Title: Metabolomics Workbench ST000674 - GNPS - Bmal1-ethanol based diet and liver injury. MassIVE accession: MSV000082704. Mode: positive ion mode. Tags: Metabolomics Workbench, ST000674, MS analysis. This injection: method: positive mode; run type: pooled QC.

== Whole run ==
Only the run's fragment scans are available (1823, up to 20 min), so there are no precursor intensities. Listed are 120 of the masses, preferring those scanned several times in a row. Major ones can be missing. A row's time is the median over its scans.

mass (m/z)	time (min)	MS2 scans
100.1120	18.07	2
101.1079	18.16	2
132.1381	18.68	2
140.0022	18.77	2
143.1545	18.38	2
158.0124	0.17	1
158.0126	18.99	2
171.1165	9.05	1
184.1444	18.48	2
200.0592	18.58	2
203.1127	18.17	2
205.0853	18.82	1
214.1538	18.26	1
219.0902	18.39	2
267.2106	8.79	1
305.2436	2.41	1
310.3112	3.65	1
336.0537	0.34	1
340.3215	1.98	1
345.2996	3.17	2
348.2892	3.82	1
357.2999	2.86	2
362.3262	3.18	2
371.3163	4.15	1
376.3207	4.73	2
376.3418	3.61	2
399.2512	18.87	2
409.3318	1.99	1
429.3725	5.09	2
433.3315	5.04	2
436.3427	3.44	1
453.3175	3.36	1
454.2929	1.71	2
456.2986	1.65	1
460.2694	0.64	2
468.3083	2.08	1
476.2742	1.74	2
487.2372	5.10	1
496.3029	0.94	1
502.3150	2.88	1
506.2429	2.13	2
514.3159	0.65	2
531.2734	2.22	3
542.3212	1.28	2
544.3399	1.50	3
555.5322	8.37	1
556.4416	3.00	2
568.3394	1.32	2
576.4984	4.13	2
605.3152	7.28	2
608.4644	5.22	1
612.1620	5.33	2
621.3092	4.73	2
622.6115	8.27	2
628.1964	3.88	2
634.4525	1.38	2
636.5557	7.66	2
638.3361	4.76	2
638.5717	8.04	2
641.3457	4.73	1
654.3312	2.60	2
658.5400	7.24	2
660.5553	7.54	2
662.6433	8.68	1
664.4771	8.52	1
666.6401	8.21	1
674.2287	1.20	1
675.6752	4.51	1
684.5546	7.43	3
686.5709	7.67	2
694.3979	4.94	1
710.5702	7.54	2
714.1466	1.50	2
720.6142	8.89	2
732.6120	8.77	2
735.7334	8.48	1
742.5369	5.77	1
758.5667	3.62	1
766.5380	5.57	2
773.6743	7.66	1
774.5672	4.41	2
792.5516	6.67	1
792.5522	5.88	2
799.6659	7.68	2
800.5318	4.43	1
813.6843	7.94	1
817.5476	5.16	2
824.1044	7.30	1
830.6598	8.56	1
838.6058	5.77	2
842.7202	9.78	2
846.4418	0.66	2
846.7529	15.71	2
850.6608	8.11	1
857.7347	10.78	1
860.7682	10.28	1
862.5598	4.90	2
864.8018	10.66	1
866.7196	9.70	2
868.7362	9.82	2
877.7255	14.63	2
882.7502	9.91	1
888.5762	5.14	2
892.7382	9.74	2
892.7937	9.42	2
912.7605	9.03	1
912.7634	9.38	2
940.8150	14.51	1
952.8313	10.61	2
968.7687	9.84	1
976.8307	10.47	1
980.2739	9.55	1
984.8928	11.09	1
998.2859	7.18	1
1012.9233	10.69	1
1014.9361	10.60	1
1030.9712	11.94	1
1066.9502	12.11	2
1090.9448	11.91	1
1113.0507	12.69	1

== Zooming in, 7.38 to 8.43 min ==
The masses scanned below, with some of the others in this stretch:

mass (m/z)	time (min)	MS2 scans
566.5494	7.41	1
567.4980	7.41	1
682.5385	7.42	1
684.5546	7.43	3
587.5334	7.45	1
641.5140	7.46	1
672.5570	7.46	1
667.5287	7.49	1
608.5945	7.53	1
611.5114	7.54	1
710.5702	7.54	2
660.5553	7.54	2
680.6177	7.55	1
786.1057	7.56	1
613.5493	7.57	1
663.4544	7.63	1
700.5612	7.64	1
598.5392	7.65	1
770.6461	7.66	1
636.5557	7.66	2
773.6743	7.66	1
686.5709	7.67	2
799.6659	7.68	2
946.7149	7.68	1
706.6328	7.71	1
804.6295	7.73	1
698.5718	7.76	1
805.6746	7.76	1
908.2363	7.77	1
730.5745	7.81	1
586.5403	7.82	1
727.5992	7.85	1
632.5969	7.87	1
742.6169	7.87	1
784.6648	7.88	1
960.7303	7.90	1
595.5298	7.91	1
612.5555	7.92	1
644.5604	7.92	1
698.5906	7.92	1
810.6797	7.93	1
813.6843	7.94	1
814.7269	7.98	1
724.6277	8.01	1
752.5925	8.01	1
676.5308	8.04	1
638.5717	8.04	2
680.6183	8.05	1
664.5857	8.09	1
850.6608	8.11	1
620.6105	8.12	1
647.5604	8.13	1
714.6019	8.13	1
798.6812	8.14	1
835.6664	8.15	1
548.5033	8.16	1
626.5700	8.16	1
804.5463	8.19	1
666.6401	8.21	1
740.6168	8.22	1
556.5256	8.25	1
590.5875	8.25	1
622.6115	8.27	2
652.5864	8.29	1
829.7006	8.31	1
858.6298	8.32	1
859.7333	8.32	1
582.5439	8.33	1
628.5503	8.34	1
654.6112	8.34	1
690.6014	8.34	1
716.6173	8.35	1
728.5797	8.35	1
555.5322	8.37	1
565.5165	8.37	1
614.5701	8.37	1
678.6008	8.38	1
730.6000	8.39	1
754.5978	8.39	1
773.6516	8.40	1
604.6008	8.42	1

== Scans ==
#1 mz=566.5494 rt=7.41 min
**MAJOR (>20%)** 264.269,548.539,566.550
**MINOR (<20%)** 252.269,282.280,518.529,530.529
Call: [M+H]+ of Cer 18:1;O2/18:0, C36H71NO3 (rule-based lipid annotation). Double-bond positions are not determined.
Annotated peaks:
m/z 252.269 C17H34N+
m/z 264.269 C18H34N+
m/z 282.280 C18H36NO+
m/z 518.529 C35H68NO+ (loss of CH4O2)
m/z 530.529 C36H68NO+ (loss of 2 H2O)
m/z 548.539 C36H70NO2+ (loss of H2O)
m/z 566.550 precursor

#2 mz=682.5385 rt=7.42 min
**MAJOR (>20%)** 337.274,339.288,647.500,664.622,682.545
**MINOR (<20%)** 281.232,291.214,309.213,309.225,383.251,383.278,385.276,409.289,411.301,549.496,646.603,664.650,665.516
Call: Lipid: DG 18:2_22:6 (C43H68O5, [M+NH4]+).
Annotated peaks:
m/z 337.274 C21H37O3+
m/z 339.288 C21H39O3+
m/z 383.278 C22H39O5+
m/z 385.276 C25H37O3+
m/z 647.500 C43H67O4+ (loss of H2O + NH3)
m/z 665.516 C43H69O5+ (loss of NH3)
m/z 682.545 precursor

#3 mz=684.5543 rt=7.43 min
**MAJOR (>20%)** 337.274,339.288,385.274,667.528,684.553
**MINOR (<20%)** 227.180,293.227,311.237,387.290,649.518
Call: diacylglycerol; DG 18:1_22:6; C43H70O5; [M+NH4]+. Chain lengths come from the fragments; sn-positions and double-bond positions are open.
Annotated peaks:
m/z 293.227 C22H29+
m/z 311.237 C22H31O+
m/z 337.274 C21H37O3+
m/z 339.288 C21H39O3+
m/z 385.274 C25H37O3+
m/z 387.290 C25H39O3+
m/z 649.518 C43H69O4+ (loss of H2O + NH3)
m/z 667.528 C43H71O5+ (loss of NH3)
m/z 684.553 precursor

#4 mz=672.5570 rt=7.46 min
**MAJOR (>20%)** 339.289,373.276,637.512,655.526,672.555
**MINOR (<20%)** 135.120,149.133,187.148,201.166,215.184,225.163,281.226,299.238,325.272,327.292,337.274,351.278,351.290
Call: Likely formula C42H70O5 ([M+NH4]+, ion C42H74NO5+). (p = 0.95). Class: Glycerolipids.
Annotated peaks:
m/z 187.148 C14H19+
m/z 225.163 C17H21+
m/z 281.226 C21H29+
m/z 299.238 C21H31O+
m/z 339.289 C21H39O3+
m/z 373.276 C24H37O3+
m/z 655.526 C42H71O5+ (loss of NH3)
m/z 672.555 precursor

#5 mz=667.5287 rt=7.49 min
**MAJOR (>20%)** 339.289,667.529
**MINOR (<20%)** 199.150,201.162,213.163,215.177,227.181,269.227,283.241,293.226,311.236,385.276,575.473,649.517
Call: Comes out with scan 3, and the two masses fit one molecule, C43H70O5, as [M+NH4]+ there and [M+H]+ here. So this ion is probably C43H71O5+.
Annotated peaks:
m/z 227.181 C17H23+
m/z 269.227 C20H29+
m/z 293.226 C22H29+
m/z 311.236 C22H31O+
m/z 339.289 C21H39O3+
m/z 385.276 C25H37O3+
m/z 649.517 C43H69O4+ (loss of H2O)
m/z 667.529 precursor

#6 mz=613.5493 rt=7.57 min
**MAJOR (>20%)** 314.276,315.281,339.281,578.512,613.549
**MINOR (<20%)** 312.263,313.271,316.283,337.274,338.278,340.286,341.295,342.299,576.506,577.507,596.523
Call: Best ion formula, uncertain: C36H73N2O5+. (p = 0.59).
Annotated peaks:
m/z 315.281 C21H35N2+
m/z 337.274 C21H37O3+
m/z 340.286 C20H38NO3+
m/z 578.512 C36H68NO4+ (loss of H2O + NH3)
m/z 596.523 C36H70NO5+ (loss of NH3)
m/z 613.549 precursor

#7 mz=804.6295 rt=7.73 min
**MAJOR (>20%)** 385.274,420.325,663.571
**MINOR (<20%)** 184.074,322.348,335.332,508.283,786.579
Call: Best ion formula, uncertain: C46H88NNaO6P+. Another ion of the same compound would help confirm this. (p = 0.70).
Annotated peaks:
m/z 335.332 C23H43O+
m/z 385.274 C25H37O3+
m/z 508.283 C25H44NNaO6P+

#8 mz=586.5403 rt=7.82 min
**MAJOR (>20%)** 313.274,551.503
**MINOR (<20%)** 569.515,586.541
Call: The fragments point to diacylglycerol: DG 16:0_16:0, C35H68O5, [M+NH4]+. Branching and the place of the chain on the backbone are not determined.
Annotated peaks:
m/z 313.274 C19H37O3+
m/z 551.503 C35H67O4+ (loss of H2O + NH3)
m/z 569.515 C35H69O5+ (loss of NH3)
m/z 586.541 precursor

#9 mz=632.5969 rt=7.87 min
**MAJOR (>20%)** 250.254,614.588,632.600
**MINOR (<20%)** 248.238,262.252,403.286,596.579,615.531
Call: Likely formula C41H77NO3 ([M+H]+, ion C41H78NO3+). (p = 0.98).
Annotated peaks:
m/z 250.254 C17H32N+
m/z 262.252 C18H32N+
m/z 596.579 C41H74NO+ (loss of 2 H2O)
m/z 614.588 C41H76NO2+ (loss of H2O)
m/z 632.600 precursor

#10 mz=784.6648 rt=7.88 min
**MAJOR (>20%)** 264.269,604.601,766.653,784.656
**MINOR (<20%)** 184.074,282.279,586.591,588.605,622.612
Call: Likely formula C46H89NO8 ([M+H]+, ion C46H90NO8+). (p = 1.00).
Annotated peaks:
m/z 264.269 C18H34N+
m/z 586.591 C40H76NO+
m/z 604.601 C40H78NO2+
m/z 622.612 C40H80NO3+
m/z 766.653 C46H88NO7+ (loss of H2O)

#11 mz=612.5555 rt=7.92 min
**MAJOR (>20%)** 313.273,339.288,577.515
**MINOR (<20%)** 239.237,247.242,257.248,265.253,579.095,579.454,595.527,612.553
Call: Fragments are those of a diacylglycerol. Mass fits DG 16:0_18:1, C37H70O5, as [M+NH4]+.
Annotated peaks:
m/z 239.237 C16H31O+
m/z 257.248 C16H33O2+
m/z 265.253 C18H33O+
m/z 313.273 C19H37O3+
m/z 339.288 C21H39O3+
m/z 577.515 C37H69O4+ (loss of H2O + NH3)
m/z 595.527 C37H71O5+ (loss of NH3)
m/z 612.553 precursor

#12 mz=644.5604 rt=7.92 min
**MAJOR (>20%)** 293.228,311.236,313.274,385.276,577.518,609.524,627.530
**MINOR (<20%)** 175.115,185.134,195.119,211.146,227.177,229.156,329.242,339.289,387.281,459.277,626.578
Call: Best ion formula, uncertain: C41H74NO4+. Another ion of the same compound would help confirm this.

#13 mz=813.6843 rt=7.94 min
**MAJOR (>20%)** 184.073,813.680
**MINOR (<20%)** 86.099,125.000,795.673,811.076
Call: Lipid: SM 42:2;O2 (C47H93N2O6P, [M+H]+). Only the total of carbons and double bonds is known.
Annotated peaks:
m/z 125.000 C2H6O4P+
m/z 184.073 C5H15NO4P+
m/z 795.673 C47H92N2O5P+ (loss of H2O)
m/z 813.680 precursor

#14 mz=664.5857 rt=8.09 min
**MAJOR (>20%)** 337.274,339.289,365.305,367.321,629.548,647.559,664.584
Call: Level 3: DG 38:3 | C41H74O5 | [M+NH4]+. Only the total of carbons and double bonds is known.
Annotated peaks:
m/z 337.274 C21H37O3+
m/z 339.289 C21H39O3+
m/z 365.305 C23H41O3+
m/z 367.321 C23H43O3+
m/z 629.548 C41H73O4+ (loss of H2O + NH3)
m/z 647.559 C41H75O5+ (loss of NH3)
m/z 664.584 precursor

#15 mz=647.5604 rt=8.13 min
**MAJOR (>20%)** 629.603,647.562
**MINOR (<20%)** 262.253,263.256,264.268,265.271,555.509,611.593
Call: Comes out with scan 14, and the two masses fit one molecule, C41H74O5, as [M+NH4]+ there and [M+H]+ here. The ion is then C41H75O5+.

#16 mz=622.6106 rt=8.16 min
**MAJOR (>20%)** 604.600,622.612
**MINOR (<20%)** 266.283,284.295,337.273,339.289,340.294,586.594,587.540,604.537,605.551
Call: Likely formula C40H79NO3 ([M+H]+, ion C40H80NO3+). (p = 0.94).
Annotated peaks:
m/z 284.295 C18H38NO+
m/z 337.273 C21H37O3+
m/z 339.289 C21H39O3+
m/z 586.594 C40H76NO+ (loss of 2 H2O)
m/z 604.600 C40H78NO2+ (loss of H2O)
m/z 622.612 precursor

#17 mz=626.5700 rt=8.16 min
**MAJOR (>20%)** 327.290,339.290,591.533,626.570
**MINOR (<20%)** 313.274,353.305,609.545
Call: Fragments are those of a diacylglycerol. Mass fits DG 17:0_18:1, C38H72O5, as [M+NH4]+. Chain lengths come from the fragments; sn-positions and double-bond positions are open.
Annotated peaks:
m/z 313.274 C19H37O3+
m/z 327.290 C20H39O3+
m/z 339.290 C21H39O3+
m/z 353.305 C22H41O3+
m/z 591.533 C38H71O4+ (loss of H2O + NH3)
m/z 609.545 C38H73O5+ (loss of NH3)
m/z 626.570 precursor

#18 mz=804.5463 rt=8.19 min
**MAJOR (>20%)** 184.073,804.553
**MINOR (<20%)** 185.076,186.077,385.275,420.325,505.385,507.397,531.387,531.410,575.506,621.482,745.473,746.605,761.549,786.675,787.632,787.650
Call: Best ion formula, uncertain: C44H80NNaO8P+. (p = 0.73).
Annotated peaks:
m/z 385.275 C25H37O3+
m/z 505.385 C29H54NaO5+
m/z 575.506 C37H67O4+
m/z 745.473 C41H71NaO8P+ (loss of C3H9N)
m/z 804.553 precursor

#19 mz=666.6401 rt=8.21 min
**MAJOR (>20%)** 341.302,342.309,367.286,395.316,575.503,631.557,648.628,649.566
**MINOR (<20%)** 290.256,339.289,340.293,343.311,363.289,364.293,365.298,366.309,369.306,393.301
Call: Best ion formula, uncertain: C42H84NO4+. The call may need more than this one scan. Much of the strong signal is not assigned to this ion.

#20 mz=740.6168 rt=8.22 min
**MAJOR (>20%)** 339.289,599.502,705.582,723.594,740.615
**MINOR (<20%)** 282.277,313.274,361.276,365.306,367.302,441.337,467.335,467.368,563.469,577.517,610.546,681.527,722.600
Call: Lipid: DG 18:1_26:6 (C47H78O5, [M+NH4]+). Chain lengths come from the fragments; sn-positions and double-bond positions are open.
Annotated peaks:
m/z 313.274 C19H37O3+
m/z 339.289 C21H39O3+
m/z 361.276 C23H37O3+
m/z 365.306 C23H41O3+
m/z 367.302 C26H39O+
m/z 441.337 C29H45O3+
m/z 563.469 C35H63O5+
m/z 577.517 C37H69O4+
m/z 599.502 C39H67O4+
m/z 610.546 C45H70+•
m/z 705.582 C47H77O4+ (loss of H2O + NH3)
m/z 723.594 C47H79O5+ (loss of NH3)
m/z 740.615 precursor

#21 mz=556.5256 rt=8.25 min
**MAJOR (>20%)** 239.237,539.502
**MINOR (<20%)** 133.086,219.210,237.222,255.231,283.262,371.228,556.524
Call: Best ion formula, uncertain: C34H70NO4+. (p = 0.67).
Annotated peaks:
m/z 219.210 C16H27+
m/z 237.222 C16H29O+
m/z 239.237 C16H31O+
m/z 255.231 C16H31O2+
m/z 283.262 C18H35O2+
m/z 539.502 C34H67O4+ (loss of NH3)
m/z 556.524 precursor
Candidates for C34H66O4 [M+NH4]+, with the chance of each:
CCCCCCCCCCCCCCCC(=O)OCCCCCCCCCCCCCCCC(=O)OCC (in silico), p=13%
16-octadecanoyloxyhexadecanoic acid, CCCCCCCCCCCCCCCCCC(=O)OCCCCCCCCCCCCCCCC(=O)O, p=3%
other, p=84%

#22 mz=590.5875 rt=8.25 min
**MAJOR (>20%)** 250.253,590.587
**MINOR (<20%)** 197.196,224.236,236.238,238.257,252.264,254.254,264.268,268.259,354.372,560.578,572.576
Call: Ion formula C39H76NO2+; adduct and structure open. (p = 0.99). Class: Sphingolipids.
Annotated peaks:
m/z 224.236 C15H30N+
m/z 236.238 C16H30N+
m/z 250.253 C17H32N+
m/z 264.268 C18H34N+
m/z 560.578 C38H74NO+ (loss of CH2O)
m/z 572.576 C39H74NO+ (loss of H2O)
m/z 590.587 precursor

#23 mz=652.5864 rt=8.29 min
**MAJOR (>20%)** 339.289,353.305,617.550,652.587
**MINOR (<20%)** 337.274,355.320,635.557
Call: [M+NH4]+ of DG 18:1_19:1, C40H74O5 (rule-based lipid annotation). Chain lengths come from the fragments; sn-positions and double-bond positions are open.
Annotated peaks:
m/z 337.274 C21H37O3+
m/z 339.289 C21H39O3+
m/z 353.305 C22H41O3+
m/z 355.320 C22H43O3+
m/z 617.550 C40H73O4+ (loss of H2O + NH3)
m/z 635.557 C40H75O5+ (loss of NH3)
m/z 652.587 precursor

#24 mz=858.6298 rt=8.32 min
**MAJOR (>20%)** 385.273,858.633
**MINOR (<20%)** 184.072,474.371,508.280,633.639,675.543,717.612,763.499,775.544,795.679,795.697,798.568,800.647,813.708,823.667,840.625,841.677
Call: Precursor loses H2O to 840.625, C2H8NO4P to 717.612. No confident formula. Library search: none.

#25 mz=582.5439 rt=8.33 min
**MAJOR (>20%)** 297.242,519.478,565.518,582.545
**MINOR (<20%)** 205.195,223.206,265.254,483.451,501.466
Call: Ion formula C36H72NO4+; adduct and structure open. (p = 0.97).
Annotated peaks:
m/z 223.206 C15H27O+
m/z 265.254 C18H33O+
m/z 297.242 C18H33O3+
m/z 501.466 C34H61O2+
m/z 519.478 C34H63O3+
m/z 565.518 C36H69O4+ (loss of NH3)
m/z 582.545 precursor

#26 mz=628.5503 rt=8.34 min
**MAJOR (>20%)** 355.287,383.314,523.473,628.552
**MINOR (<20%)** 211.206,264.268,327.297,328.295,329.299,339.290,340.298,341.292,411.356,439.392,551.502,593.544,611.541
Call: Likely formula C37H70O6 ([M+NH4]+, ion C37H74NO6+). (p = 0.95). Class: Glycerolipids.
Annotated peaks:
m/z 340.298 C24H38N+
m/z 355.287 C21H39O4+
m/z 383.314 C23H43O4+
m/z 523.473 C33H63O4+
m/z 551.502 C35H67O4+ (loss of C2H7NO2)
m/z 628.552 precursor

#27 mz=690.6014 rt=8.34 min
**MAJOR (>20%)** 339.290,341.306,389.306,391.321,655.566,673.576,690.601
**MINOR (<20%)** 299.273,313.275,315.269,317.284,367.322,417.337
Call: Fragments are those of a diacylglycerol. Mass fits DG 40:4, C43H76O5, as [M+NH4]+. Sum composition; the individual chains are not resolved.
Annotated peaks:
m/z 299.273 C22H35+
m/z 315.269 C22H35O+
m/z 317.284 C22H37O+
m/z 339.290 C21H39O3+
m/z 341.306 C21H41O3+
m/z 367.322 C23H43O3+
m/z 389.306 C25H41O3+
m/z 391.321 C25H43O3+
m/z 655.566 C43H75O4+ (loss of H2O + NH3)
m/z 673.576 C43H77O5+ (loss of NH3)
m/z 690.601 precursor

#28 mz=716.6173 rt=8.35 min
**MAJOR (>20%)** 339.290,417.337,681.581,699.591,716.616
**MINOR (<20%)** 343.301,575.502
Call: Fragments are those of a diacylglycerol. Mass fits DG 18:1_24:4, C45H78O5, as [M+NH4]+. Double-bond positions are not determined.
Annotated peaks:
m/z 339.290 C21H39O3+
m/z 343.301 C24H39O+
m/z 417.337 C27H45O3+
m/z 575.502 C37H67O4+
m/z 681.581 C45H77O4+ (loss of H2O + NH3)
m/z 699.591 C45H79O5+ (loss of NH3)
m/z 716.616 precursor

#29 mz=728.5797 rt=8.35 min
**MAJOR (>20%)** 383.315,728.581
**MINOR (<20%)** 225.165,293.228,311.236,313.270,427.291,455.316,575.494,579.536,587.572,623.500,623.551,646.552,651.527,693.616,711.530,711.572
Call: Likely formula C45H74O6 ([M+NH4]+, ion C45H78NO6+). (p = 0.93).
Annotated peaks:
m/z 293.228 C22H29+
m/z 311.236 C22H31O+
m/z 383.315 C23H43O4+
m/z 455.316 C29H43O4+
m/z 579.536 C37H71O4+
m/z 623.500 C41H67O4+
m/z 728.581 precursor

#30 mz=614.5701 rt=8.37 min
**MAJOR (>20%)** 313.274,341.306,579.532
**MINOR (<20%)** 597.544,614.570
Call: Level 3: DG 16:0_18:0 | C37H72O5 | [M+NH4]+.
Annotated peaks:
m/z 313.274 C19H37O3+
m/z 341.306 C21H41O3+
m/z 579.532 C37H71O4+ (loss of H2O + NH3)
m/z 597.544 C37H73O5+ (loss of NH3)
m/z 614.570 precursor

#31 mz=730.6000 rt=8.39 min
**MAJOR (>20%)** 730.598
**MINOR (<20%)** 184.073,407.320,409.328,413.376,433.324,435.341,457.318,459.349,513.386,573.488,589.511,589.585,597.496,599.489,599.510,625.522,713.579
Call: Precursor loses C2H8NO4P to 589.585. No confident formula. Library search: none.

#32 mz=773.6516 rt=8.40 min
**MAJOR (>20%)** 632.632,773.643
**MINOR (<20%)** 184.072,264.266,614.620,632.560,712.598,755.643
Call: Precursor loses H2O to 755.643, C2H8NO4P to 632.632. No confident formula. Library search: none.

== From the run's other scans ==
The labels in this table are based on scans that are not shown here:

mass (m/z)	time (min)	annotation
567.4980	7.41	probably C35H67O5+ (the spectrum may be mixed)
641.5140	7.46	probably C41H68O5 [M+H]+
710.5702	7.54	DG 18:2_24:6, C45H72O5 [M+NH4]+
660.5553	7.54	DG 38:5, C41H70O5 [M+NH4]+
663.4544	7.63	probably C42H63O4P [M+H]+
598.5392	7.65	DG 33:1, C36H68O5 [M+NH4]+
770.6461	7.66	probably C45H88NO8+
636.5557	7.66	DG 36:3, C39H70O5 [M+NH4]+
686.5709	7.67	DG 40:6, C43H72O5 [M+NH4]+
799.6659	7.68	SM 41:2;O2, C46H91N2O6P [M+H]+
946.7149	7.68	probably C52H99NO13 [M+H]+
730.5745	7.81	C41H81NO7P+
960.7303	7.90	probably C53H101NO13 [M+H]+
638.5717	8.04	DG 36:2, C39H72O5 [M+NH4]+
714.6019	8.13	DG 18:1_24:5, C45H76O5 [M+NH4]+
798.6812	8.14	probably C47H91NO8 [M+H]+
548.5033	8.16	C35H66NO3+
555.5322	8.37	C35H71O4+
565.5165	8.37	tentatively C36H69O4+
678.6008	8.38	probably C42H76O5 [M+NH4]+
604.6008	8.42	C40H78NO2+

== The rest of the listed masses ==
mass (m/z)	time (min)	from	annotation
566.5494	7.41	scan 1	Cer 18:1;O2/18:0, C36H71NO3 [M+H]+
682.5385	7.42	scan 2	DG 18:2_22:6, C43H68O5 [M+NH4]+
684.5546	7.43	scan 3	DG 18:1_22:6, C43H70O5 [M+NH4]+
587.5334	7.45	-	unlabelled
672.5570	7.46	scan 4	probably C42H70O5 [M+NH4]+
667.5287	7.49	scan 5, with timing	probably [M+H]+ of the molecule that gives 684.5546 (DG 18:1_22:6)
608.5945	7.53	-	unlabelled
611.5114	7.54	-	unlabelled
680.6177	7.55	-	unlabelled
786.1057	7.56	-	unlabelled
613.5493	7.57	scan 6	tentatively C36H73N2O5+
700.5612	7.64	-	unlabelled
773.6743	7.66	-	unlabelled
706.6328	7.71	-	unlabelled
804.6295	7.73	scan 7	tentatively C46H88NNaO6P+
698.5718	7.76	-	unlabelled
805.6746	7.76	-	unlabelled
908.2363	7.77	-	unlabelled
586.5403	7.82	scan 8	DG 16:0_16:0, C35H68O5 [M+NH4]+
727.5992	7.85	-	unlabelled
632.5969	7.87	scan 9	probably C41H77NO3 [M+H]+
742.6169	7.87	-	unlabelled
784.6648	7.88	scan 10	probably C46H89NO8 [M+H]+
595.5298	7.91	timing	probably [M+H]+ of the molecule that gives 612.5555 (DG 16:0_18:1)
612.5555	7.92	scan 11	DG 16:0_18:1, C37H70O5 [M+NH4]+
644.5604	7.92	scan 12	tentatively C41H74NO4+
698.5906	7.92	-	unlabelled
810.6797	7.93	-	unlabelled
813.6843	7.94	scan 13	SM 42:2;O2, C47H93N2O6P [M+H]+
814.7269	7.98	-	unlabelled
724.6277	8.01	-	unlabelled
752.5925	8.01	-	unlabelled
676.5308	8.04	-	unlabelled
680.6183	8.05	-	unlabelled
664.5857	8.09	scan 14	DG 38:3, C41H74O5 [M+NH4]+
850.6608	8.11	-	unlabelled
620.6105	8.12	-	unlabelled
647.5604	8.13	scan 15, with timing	probably [M+H]+ of the molecule that gives 664.5857 (DG 38:3)
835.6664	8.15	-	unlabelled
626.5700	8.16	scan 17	DG 17:0_18:1, C38H72O5 [M+NH4]+
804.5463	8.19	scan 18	tentatively C44H80NNaO8P+
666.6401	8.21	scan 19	tentatively C42H84NO4+ (the spectrum may be mixed)
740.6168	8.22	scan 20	DG 18:1_26:6, C47H78O5 [M+NH4]+
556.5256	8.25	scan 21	tentatively C34H70NO4+
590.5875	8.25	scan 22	C39H76NO2+
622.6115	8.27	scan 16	probably C40H79NO3 [M+H]+
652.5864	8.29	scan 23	DG 18:1_19:1, C40H74O5 [M+NH4]+
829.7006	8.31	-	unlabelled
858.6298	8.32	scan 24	unlabelled
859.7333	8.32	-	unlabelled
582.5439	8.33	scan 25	C36H72NO4+
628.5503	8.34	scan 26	probably C37H70O6 [M+NH4]+
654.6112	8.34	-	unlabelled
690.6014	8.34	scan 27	DG 40:4, C43H76O5 [M+NH4]+
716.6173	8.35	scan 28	DG 18:1_24:4, C45H78O5 [M+NH4]+
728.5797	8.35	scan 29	probably C45H74O6 [M+NH4]+
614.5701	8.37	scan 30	DG 16:0_18:0, C37H72O5 [M+NH4]+
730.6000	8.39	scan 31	unlabelled
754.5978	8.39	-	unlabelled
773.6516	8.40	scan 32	unlabelled

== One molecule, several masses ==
- At 7.43 min, 2 masses probably come from one molecule, DG 18:1_22:6 (C43H70O5): 684.5546 [M+NH4]+ and 667.5287 [M+H]+.
- At 7.92 min, 2 masses probably come from one molecule, DG 16:0_18:1 (C37H70O5): 612.5555 [M+NH4]+ and 595.5298 [M+H]+.
- At 8.09 min, 2 masses probably come from one molecule, DG 38:3 (C41H74O5): 664.5857 [M+NH4]+ and 647.5604 [M+H]+.